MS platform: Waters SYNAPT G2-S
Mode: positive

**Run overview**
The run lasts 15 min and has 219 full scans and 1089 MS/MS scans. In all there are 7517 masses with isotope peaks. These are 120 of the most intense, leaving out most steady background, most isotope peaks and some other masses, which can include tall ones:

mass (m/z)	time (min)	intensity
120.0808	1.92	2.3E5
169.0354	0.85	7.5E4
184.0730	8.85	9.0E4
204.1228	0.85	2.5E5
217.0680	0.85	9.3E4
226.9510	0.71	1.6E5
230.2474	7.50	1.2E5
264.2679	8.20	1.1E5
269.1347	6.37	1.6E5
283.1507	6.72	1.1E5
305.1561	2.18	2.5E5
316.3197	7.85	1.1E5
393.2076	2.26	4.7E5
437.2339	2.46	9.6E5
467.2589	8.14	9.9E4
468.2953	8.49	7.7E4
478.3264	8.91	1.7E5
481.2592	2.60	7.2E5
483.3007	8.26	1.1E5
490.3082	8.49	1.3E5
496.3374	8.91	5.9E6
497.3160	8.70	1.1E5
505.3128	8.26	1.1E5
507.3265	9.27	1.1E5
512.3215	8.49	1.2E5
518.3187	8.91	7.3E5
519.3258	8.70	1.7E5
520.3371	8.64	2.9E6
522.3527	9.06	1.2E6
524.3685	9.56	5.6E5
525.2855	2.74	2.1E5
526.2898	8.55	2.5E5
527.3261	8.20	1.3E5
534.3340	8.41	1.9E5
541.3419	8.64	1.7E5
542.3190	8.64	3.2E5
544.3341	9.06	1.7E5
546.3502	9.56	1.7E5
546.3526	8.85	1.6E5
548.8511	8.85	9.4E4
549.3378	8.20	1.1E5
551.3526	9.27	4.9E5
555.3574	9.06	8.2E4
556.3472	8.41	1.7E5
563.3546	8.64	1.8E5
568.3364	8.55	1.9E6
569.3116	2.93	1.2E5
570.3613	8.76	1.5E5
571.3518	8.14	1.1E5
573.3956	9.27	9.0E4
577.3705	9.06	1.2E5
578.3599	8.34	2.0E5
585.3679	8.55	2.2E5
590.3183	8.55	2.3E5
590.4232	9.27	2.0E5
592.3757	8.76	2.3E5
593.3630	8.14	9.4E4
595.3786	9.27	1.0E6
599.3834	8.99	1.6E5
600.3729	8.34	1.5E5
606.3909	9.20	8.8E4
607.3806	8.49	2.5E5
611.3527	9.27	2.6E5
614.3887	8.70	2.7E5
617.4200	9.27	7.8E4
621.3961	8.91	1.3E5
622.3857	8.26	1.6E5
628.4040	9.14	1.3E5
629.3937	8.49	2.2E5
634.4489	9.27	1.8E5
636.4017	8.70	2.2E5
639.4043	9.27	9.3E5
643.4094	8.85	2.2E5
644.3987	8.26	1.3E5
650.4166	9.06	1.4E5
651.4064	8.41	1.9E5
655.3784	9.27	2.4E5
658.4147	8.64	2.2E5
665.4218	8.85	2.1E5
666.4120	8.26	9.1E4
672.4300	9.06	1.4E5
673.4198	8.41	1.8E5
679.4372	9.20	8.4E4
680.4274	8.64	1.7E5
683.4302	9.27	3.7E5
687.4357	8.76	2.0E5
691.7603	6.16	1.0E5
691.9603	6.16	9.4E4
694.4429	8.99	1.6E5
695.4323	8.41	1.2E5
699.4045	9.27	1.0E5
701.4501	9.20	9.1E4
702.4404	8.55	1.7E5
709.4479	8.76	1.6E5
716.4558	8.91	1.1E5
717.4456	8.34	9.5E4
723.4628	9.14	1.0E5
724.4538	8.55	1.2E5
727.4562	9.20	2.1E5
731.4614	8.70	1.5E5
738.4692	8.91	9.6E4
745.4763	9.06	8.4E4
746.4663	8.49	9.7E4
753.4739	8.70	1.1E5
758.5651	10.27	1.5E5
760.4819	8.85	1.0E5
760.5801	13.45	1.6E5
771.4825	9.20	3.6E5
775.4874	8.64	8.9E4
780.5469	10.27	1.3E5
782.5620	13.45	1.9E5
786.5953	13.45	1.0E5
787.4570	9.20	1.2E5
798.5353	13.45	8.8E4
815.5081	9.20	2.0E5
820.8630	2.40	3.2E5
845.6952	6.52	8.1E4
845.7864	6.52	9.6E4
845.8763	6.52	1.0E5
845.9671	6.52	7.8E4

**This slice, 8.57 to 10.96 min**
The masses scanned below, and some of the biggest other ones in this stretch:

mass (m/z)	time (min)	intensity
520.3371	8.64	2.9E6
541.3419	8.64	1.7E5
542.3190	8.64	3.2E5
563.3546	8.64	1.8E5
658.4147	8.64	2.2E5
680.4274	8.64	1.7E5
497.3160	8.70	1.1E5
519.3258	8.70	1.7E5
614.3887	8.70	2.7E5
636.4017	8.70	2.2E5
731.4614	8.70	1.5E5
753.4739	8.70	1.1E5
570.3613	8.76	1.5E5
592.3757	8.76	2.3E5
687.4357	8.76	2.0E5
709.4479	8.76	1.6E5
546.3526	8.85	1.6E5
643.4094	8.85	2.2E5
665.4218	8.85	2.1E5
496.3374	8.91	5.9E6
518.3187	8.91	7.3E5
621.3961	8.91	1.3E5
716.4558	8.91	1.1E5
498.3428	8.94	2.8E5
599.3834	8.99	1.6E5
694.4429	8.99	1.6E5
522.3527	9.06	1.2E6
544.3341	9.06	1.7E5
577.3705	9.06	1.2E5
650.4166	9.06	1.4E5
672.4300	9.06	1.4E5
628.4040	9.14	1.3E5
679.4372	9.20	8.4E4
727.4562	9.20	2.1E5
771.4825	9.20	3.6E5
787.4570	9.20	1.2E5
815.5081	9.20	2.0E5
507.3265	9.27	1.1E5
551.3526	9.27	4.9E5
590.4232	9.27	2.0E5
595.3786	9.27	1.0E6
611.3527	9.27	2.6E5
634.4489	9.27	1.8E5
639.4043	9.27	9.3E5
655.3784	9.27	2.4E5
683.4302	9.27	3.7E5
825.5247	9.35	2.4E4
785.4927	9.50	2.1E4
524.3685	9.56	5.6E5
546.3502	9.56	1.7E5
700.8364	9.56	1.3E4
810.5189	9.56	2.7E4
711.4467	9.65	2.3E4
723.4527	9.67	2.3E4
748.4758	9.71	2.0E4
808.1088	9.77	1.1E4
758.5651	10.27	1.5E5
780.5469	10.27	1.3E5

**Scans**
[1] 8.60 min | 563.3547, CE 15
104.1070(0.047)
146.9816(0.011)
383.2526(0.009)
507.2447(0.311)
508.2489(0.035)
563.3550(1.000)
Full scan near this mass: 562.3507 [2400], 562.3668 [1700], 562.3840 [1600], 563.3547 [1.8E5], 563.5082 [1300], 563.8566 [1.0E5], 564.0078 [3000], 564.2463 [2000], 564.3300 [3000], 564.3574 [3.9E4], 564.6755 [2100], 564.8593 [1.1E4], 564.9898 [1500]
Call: Reads as multiply charged ion. This ion alone may not settle the call. (p = 0.90)

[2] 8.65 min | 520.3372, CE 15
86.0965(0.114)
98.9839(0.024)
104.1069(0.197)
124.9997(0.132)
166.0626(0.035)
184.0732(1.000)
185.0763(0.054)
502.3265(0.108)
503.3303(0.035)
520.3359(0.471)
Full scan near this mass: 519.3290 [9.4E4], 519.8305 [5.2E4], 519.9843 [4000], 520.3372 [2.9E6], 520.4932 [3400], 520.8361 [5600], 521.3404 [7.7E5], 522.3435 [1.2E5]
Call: Fragments are those of a lysophosphatidylcholine. Mass fits LPC 18:2, C26H50NO7P, as [M+H]+.
Peak assignments:
  86.0965 C5H12N+
  104.1069 C5H14NO+
  124.9997 C2H6O4P+
  184.0732 C5H15NO4P+
  502.3265 C26H49NO6P+ (loss of H2O)
  520.3359 C26H51NO7P+ (precursor)

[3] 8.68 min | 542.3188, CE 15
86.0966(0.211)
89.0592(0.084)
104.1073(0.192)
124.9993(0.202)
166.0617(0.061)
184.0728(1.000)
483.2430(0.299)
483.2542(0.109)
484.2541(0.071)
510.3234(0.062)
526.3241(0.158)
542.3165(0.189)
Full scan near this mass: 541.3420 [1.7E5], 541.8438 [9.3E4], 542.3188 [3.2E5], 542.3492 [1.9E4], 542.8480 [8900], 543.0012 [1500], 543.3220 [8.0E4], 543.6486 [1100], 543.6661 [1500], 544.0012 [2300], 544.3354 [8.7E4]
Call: Elutes with scan 2, and together they fit one molecule, C26H50NO7P, as [M+H]+ there and [M+Na]+ here. From this scan alone: Likely the lipid LPC 20:5 (C28H48NO7P, [M+H]+). (p = 0.78).
Peak assignments:
  86.0966 C5H12N+
  104.1073 C5H14NO+
  124.9993 C2H6O4P+
  184.0728 C5H15NO4P+
  483.2542 C25H40O7P+ (loss of C3H9N)

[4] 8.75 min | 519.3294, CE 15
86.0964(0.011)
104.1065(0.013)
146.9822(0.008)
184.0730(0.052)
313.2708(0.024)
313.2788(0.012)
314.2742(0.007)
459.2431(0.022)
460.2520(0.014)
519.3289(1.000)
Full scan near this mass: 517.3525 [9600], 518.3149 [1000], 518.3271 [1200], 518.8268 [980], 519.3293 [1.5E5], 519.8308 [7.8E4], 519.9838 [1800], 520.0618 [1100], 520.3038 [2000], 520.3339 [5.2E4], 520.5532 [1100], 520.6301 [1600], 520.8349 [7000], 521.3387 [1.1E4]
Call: Formula: undetermined. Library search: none.

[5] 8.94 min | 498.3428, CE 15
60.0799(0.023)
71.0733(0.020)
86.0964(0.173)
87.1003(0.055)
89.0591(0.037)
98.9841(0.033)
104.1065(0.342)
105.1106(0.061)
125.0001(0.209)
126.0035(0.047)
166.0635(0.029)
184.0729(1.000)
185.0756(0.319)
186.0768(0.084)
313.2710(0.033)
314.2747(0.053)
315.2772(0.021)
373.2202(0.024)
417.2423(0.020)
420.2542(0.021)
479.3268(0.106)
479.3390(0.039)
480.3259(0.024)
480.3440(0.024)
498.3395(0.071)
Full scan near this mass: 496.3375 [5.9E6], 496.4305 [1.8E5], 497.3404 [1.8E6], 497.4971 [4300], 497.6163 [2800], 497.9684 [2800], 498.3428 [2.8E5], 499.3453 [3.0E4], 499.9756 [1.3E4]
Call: Formula: undetermined. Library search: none.

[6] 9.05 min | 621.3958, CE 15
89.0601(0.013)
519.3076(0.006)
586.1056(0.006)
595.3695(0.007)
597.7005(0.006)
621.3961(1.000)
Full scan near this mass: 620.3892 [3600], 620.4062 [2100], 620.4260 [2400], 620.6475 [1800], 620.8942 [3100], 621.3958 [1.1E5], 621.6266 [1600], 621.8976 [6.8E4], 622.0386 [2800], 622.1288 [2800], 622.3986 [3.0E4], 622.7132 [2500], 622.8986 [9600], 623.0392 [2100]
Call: Reads as multiply charged ion. This ion alone may not settle the call. (p = 0.90) The spectrum may be mixed.

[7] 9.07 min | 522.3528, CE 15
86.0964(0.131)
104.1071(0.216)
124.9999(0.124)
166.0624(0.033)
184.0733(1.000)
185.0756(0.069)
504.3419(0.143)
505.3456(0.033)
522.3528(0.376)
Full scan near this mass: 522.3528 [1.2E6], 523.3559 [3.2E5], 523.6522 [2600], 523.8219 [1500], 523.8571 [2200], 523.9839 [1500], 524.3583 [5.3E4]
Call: Level 3: LPC 18:1 | C26H52NO7P | [M+H]+. The chain is known only by its carbons and double bonds.
Peak assignments:
  86.0964 C5H12N+
  104.1071 C5H14NO+
  124.9999 C2H6O4P+
  184.0733 C5H15NO4P+
  522.3528 C26H53NO7P+ (precursor)

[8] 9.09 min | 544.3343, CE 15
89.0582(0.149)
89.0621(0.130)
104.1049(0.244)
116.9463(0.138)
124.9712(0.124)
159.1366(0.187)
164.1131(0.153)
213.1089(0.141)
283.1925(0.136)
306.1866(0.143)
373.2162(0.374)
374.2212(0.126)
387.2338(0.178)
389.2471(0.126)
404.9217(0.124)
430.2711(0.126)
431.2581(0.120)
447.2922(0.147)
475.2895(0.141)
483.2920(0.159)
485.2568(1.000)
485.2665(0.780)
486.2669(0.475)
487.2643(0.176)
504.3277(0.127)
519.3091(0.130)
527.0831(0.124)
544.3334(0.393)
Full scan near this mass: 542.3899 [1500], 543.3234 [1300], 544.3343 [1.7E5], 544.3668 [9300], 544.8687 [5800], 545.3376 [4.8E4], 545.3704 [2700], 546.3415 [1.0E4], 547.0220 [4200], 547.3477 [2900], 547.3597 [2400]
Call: Appears at about the same time as scan 7, and together they fit one molecule, C26H52NO7P, as [M+H]+ there and [M+Na]+ here. So this ion is probably C26H52NNaO7P+.

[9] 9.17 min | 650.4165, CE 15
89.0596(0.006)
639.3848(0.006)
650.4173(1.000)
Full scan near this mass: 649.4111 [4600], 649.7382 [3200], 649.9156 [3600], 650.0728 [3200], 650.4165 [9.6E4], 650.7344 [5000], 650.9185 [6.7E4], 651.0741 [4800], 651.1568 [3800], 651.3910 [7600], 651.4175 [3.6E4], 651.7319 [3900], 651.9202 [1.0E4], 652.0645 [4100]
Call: Reads as multiply charged ion. This ion alone may not settle the call. (p = 0.90) The spectrum may be mixed.

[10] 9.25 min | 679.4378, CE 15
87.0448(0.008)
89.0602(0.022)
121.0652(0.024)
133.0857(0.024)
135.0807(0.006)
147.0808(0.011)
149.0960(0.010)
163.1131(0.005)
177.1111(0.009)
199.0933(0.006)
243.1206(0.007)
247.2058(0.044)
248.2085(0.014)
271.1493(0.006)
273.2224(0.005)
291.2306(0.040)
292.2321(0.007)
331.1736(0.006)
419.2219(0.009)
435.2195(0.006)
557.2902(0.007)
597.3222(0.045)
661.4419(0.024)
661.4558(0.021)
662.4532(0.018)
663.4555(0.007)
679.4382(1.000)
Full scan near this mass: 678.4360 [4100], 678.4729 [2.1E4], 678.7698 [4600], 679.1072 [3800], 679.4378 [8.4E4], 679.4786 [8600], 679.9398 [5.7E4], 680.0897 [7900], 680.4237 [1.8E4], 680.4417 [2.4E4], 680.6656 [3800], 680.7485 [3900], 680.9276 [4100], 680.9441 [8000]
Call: Best ion formula, uncertain: C36H64NaO10+. The call may need more than this one scan. (p = 0.62) The spectrum may be mixed.
Peak assignments:
  87.0448 C4H7O2+
  121.0652 C8H9O+
  135.0807 C9H11O+
  147.0808 C10H11O+
  149.0960 C10H13O+
  163.1131 C11H15O+
  199.0933 C8H16NaO4+
  243.1206 C10H20NaO5+
  247.2058 C17H27O+
  271.1493 C21H19+
  273.2224 C19H29O+
  435.2195 C18H36NaO10+
  679.4382 C36H64NaO10+ (precursor)

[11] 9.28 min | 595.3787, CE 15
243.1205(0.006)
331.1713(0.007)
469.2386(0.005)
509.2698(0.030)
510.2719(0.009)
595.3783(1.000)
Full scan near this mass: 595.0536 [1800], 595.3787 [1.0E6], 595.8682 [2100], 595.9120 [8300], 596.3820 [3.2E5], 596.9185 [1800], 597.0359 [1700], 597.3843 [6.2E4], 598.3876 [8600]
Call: Best ion formula, uncertain: C31H56NaO9+. (p = 0.52).
Possible structures for C31H56O9 [M+Na]+ (probability):
  0.06 CCCCCCC(C)(C)c1ccc(OCCOCCOCCOCCOCCOCCOCCOCCO)cc1
  0.04 COCCOCCOCCOCCOCCOCCOCCOCCOc1ccc(C(C)(C)CC(C)(C)C)cc1 (in silico)
  0.90 other
Peak assignments:
  243.1205 C10H20NaO5+
  331.1713 C14H28NaO7+
  469.2386 C22H38NaO9+ (loss of C9H18)
  509.2698 C25H42NaO9+ (loss of C6H14)
  595.3783 C31H56NaO9+ (precursor)

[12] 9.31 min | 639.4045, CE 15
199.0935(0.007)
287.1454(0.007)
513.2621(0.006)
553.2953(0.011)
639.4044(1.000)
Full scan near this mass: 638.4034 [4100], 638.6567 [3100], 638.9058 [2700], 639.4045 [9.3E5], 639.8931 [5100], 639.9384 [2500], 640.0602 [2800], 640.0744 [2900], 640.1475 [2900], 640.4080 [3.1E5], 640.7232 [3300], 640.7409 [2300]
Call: Best ion formula, uncertain: C33H60NaO10+. A better scan would help confirm this. (p = 0.70).
Peak assignments:
  199.0935 C8H16NaO4+
  553.2953 C27H46NaO10+ (loss of C6H14)
  639.4044 C33H60NaO10+ (precursor)

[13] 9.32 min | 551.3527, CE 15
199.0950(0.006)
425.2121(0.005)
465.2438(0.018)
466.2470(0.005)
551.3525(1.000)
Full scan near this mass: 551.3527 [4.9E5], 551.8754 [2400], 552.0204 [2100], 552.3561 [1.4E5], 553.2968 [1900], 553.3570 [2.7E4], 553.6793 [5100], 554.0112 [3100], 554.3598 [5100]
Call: Ion C29H52NaO8+, likely [M+Na]+ of C29H52O8; structure open. (p = 0.78).
Possible structures for C29H52O8 [M+Na]+ (probability):
  0.46 CCCCCCC(C)(C)c1ccc(OCCOCCOCCOCCOCCOCCOCCO)cc1
  0.54 other
Peak assignments:
  199.0950 C8H16NaO4+
  465.2438 C23H38NaO8+ (loss of C6H14)
  551.3525 C29H52NaO8+ (precursor)

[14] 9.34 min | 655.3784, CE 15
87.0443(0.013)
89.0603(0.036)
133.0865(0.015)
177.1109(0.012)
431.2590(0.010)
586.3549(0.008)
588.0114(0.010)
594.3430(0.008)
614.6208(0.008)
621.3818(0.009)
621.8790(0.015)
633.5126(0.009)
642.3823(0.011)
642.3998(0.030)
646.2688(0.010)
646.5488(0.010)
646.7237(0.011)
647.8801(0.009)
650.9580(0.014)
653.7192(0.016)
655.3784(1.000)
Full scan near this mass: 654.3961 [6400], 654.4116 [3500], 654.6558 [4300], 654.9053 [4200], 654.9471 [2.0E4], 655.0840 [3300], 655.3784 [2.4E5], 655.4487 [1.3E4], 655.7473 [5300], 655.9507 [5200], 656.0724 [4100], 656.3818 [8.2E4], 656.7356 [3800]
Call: Appears at about the same time as scan 12, and together they fit one molecule, C33H60O10, as [M+Na]+ there and [M+K]+ here. The ion is then C33H60KO10+.

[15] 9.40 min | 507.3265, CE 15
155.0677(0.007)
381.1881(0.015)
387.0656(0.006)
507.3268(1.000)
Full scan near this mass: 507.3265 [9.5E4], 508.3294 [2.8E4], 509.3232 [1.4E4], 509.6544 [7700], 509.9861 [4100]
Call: Ion C27H48NaO7+, likely [M+Na]+ of C27H48O7; structure open. A better scan would help confirm this. (p = 0.78).
Possible structures for C27H48O7 [M+Na]+ (probability):
  0.13 CCCCCCC(C)(C)c1ccc(OCCOCCOCCOCCOCCOCCO)cc1
  0.03 CCC(C)(CC(C)(C)C)c1ccc(OCCOCCOCCOCCOCCOCCO)cc1 (in silico)
  0.84 other
Peak assignments:
  155.0677 C6H12NaO3+
  381.1881 C18H30NaO7+ (loss of C9H18)
  507.3268 C27H48NaO7+ (precursor)

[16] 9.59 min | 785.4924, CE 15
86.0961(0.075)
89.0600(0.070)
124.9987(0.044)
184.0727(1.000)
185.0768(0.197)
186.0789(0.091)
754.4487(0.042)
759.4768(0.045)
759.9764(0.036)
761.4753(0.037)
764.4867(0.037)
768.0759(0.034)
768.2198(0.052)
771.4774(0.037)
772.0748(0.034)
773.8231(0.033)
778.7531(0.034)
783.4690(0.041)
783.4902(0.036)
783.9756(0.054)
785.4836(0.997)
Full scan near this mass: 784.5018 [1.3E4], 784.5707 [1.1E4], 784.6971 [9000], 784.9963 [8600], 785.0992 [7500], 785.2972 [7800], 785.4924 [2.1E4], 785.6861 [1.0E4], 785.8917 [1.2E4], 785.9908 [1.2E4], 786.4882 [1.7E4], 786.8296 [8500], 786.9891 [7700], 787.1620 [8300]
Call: Reads as multiply charged ion. This ion alone may not settle the call. (p = 0.90) The spectrum may be mixed.

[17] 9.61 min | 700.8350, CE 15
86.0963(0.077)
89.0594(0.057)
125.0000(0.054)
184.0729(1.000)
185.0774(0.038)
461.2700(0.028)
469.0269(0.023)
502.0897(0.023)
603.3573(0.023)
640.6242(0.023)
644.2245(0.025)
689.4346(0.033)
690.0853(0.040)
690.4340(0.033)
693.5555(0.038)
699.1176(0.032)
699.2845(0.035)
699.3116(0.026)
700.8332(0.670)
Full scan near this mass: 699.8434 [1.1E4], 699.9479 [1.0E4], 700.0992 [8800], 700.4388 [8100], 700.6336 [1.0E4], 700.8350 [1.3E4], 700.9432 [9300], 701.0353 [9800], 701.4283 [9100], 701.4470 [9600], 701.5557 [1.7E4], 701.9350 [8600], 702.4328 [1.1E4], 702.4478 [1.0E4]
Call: Formula: undetermined. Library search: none. The spectrum may be mixed.

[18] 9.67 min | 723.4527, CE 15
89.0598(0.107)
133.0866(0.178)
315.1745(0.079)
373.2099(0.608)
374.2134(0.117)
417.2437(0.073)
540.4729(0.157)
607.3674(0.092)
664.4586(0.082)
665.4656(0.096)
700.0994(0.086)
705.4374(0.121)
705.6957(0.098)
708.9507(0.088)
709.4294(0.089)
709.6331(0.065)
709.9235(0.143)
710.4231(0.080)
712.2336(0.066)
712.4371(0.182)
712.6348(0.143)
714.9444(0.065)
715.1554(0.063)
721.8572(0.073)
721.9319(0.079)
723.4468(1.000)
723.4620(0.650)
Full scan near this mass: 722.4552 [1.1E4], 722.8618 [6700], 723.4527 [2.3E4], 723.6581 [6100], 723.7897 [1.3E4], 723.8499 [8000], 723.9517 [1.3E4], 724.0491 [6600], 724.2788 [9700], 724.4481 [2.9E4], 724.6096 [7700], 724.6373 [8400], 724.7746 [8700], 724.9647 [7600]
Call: Formula: undetermined. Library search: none. The spectrum may be mixed.

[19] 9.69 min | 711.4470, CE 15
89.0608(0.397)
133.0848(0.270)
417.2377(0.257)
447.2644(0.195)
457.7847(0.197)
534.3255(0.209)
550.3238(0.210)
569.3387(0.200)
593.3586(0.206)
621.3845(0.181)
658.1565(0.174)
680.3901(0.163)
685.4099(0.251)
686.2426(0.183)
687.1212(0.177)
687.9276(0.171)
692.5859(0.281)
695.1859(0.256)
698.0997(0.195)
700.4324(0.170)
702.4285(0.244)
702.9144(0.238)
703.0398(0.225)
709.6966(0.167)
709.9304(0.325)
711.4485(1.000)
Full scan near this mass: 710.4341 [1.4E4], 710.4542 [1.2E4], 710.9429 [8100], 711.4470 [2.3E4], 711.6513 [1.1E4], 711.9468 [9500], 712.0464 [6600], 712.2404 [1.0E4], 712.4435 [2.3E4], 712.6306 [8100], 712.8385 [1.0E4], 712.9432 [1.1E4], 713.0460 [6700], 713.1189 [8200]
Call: Reads as multiply charged ion. This ion alone may not settle the call. (p = 0.90) The spectrum may be mixed.

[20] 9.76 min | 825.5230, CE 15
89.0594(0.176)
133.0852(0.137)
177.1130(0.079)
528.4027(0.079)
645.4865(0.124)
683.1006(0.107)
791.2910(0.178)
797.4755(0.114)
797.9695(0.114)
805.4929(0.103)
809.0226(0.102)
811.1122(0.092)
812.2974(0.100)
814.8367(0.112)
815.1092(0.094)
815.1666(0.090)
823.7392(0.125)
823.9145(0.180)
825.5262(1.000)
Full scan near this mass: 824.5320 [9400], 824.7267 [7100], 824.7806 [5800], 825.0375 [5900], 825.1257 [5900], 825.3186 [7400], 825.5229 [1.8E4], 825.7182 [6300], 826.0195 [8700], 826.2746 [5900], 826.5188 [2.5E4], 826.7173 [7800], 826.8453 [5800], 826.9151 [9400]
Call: Reads as multiply charged ion. This ion alone may not settle the call. (p = 0.90) The spectrum may be mixed.

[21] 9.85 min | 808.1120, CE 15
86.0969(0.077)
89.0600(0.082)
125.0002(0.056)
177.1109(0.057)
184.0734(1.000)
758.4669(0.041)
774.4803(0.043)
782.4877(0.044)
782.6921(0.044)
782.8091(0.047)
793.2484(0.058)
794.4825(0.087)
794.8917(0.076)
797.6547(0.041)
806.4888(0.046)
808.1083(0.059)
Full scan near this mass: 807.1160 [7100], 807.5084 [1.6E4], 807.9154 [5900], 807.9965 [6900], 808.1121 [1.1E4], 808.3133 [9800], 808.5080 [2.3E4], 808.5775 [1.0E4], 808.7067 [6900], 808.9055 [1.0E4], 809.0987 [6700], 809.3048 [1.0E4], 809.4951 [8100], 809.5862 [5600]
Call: Formula: undetermined. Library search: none. The spectrum may be mixed.

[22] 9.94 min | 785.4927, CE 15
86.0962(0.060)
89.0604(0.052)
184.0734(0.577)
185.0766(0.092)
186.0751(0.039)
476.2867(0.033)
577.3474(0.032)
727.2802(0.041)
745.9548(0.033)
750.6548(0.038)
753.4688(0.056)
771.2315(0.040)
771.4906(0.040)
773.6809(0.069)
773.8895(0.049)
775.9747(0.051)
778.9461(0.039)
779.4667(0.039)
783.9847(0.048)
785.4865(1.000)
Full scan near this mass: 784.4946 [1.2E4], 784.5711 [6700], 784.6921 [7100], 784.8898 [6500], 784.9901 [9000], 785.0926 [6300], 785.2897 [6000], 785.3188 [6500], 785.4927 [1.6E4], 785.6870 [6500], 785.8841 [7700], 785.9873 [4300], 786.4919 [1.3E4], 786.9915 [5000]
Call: Formula: undetermined. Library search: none. The spectrum may be mixed.

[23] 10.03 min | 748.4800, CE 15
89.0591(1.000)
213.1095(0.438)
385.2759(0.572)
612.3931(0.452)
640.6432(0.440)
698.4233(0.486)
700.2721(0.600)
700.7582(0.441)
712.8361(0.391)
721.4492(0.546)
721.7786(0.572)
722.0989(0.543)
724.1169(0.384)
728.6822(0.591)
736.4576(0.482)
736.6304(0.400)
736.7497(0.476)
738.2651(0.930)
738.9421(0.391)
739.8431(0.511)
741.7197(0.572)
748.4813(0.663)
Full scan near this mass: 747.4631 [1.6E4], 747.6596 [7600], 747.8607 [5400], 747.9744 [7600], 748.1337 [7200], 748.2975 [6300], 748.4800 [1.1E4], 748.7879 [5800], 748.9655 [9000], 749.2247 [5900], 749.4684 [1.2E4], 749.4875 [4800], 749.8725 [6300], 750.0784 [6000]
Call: Best ion formula, uncertain: C38H70NO13+. A better scan would help confirm this. The spectrum may be mixed.

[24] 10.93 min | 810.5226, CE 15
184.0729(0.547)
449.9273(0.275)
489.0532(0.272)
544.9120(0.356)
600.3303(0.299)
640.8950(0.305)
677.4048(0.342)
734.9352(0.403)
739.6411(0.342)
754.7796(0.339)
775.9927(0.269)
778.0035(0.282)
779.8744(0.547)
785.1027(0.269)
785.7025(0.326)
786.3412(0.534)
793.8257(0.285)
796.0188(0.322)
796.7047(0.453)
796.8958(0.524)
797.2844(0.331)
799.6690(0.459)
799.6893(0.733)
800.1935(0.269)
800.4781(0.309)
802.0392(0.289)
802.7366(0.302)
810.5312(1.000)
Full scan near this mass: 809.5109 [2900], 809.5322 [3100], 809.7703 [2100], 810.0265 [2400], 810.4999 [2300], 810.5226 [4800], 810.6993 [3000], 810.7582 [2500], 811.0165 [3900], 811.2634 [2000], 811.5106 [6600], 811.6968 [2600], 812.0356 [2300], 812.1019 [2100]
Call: Best ion formula, uncertain: C44H77NO10P+. A better scan would help confirm this. The spectrum may be mixed.

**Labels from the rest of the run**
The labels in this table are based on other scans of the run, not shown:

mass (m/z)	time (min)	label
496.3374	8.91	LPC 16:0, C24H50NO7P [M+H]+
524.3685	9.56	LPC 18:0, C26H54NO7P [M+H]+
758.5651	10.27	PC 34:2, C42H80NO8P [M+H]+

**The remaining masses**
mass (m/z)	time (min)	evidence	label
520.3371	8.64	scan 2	LPC 18:2, C26H50NO7P [M+H]+
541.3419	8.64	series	probably a PEG-type polymer or detergent, in a series with steps of C2H4O
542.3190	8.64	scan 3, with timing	likely LPC 20:5, C28H48NO7P [M+H]+, though it may just be [M+Na]+ of the molecule that gives 520.3371 (LPC 18:2)
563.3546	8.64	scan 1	probably a multiply charged ion, in a PEG-type series, so probably a contaminant
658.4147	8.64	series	probably a PEG-type polymer or detergent, in a series with steps of C2H4O
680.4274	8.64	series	probably a PEG-type polymer or detergent, in a series with steps of C2H4O
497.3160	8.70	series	probably a PEG-type polymer or detergent, in a series with steps of C2H4O
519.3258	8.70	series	probably a PEG-type polymer or detergent, in a series with steps of C2H4O
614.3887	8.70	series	probably a PEG-type polymer or detergent, in a series with steps of C2H4O
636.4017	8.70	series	probably a PEG-type polymer or detergent, in a series with steps of C2H4O
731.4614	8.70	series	probably a PEG-type polymer or detergent, in a series with steps of C2H4O
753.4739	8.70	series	probably a PEG-type polymer or detergent, in a series with steps of C2H4O
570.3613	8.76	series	probably a PEG-type polymer or detergent, in a series with steps of C2H4O
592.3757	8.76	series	probably a PEG-type polymer or detergent, in a series with steps of C2H4O
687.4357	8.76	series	probably a PEG-type polymer or detergent, in a series with steps of C2H4O
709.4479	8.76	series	probably a PEG-type polymer or detergent, in a series with steps of C2H4O
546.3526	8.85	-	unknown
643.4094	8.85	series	probably a PEG-type polymer or detergent, in a series with steps of C2H4O
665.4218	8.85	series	probably a PEG-type polymer or detergent, in a series with steps of C2H4O
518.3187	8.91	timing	probably [M+Na]+ of the molecule that gives 496.3374 (LPC 16:0)
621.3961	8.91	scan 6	probably a multiply charged ion, in a PEG-type series, so probably a contaminant
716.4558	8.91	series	probably a PEG-type polymer or detergent, in a series with steps of C2H4O
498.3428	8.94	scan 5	unknown
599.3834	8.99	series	probably a PEG-type polymer or detergent, in a series with steps of C2H4O
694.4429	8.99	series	probably a PEG-type polymer or detergent, in a series with steps of C2H4O
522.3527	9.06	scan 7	LPC 18:1, C26H52NO7P [M+H]+
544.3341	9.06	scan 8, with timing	probably [M+Na]+ of the molecule that gives 522.3527 (LPC 18:1)
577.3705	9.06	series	probably a PEG-type polymer or detergent, in a series with steps of C2H4O
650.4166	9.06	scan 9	probably a multiply charged ion, in a PEG-type series, so probably a contaminant
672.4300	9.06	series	probably a PEG-type polymer or detergent, in a series with steps of C2H4O
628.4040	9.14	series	probably a PEG-type polymer or detergent, in a series with steps of C2H4O
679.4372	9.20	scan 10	tentatively C36H64NaO10+ (the spectrum may be mixed), in a PEG-type series, so probably a contaminant
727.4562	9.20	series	probably a PEG-type polymer or detergent, in a series with steps of C2H4O
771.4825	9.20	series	probably a PEG-type polymer or detergent, in a series with steps of C2H4O
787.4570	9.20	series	probably a PEG-type polymer or detergent, in a series with steps of C2H4O
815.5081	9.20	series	probably a PEG-type polymer or detergent, in a series with steps of C2H4O
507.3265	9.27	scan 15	probably C27H48O7 [M+Na]+, in a PEG-type series, so probably a contaminant
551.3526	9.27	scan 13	probably C29H52O8 [M+Na]+, in a PEG-type series, so probably a contaminant
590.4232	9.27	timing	probably [M+NH4]+ of the molecule that gives 595.3786 (tentatively C31H56O9), in a PEG-type series, so probably a contaminant
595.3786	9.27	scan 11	tentatively C31H56NaO9+, which with 590.4232 and 611.3527 fits [M+Na]+ of C31H56O9, in a PEG-type series, so probably a contaminant
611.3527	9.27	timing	probably [M+K]+ of the molecule that gives 595.3786 (tentatively C31H56O9), in a PEG-type series, so probably a contaminant
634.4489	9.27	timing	probably [M+NH4]+ of the molecule that gives 639.4043 (tentatively C33H60O10), in a PEG-type series, so probably a contaminant
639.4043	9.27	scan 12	tentatively C33H60NaO10+, which with 634.4489 and 655.3784 fits [M+Na]+ of C33H60O10, in a PEG-type series, so probably a contaminant
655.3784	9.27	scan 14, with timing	probably [M+K]+ of the molecule that gives 639.4043 (tentatively C33H60O10), in a PEG-type series, so probably a contaminant
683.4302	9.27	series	probably a PEG-type polymer or detergent, in a series with steps of C2H4O
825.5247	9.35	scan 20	probably a multiply charged ion
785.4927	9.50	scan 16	probably a multiply charged ion
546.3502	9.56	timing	probably [M+Na]+ of the molecule that gives 524.3685 (LPC 18:0)
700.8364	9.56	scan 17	unknown
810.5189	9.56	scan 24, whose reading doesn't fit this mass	unknown
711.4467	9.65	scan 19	probably a multiply charged ion
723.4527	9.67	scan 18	unknown
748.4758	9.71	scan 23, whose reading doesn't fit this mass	unknown
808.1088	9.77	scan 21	unknown
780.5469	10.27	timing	probably [M+Na]+ of the molecule that gives 758.5651 (PC 34:2)

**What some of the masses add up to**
- At 8.91 min, 2 masses probably come from one molecule, LPC 16:0 (C24H50NO7P): 496.3374 [M+H]+ and 518.3187 [M+Na]+.
- At 9.06 min, 2 masses probably come from one molecule, LPC 18:1 (C26H52NO7P): 522.3527 [M+H]+ and 544.3341 [M+Na]+.
- At 9.27 min, 3 masses probably come from one molecule, C31H56O9, in a PEG-type series, so probably a contaminant: 595.3786 [M+Na]+, 590.4232 [M+NH4]+ and 611.3527 [M+K]+.
- At 9.27 min, 3 masses probably come from one molecule, C33H60O10, in a PEG-type series, so probably a contaminant: 639.4043 [M+Na]+, 634.4489 [M+NH4]+ and 655.3784 [M+K]+.
- At 9.56 min, 2 masses probably come from one molecule, LPC 18:0 (C26H54NO7P): 524.3685 [M+H]+ and 546.3502 [M+Na]+.
- At 10.27 min, 2 masses probably come from one molecule, PC 34:2 (C42H80NO8P): 758.5651 [M+H]+ and 780.5469 [M+Na]+.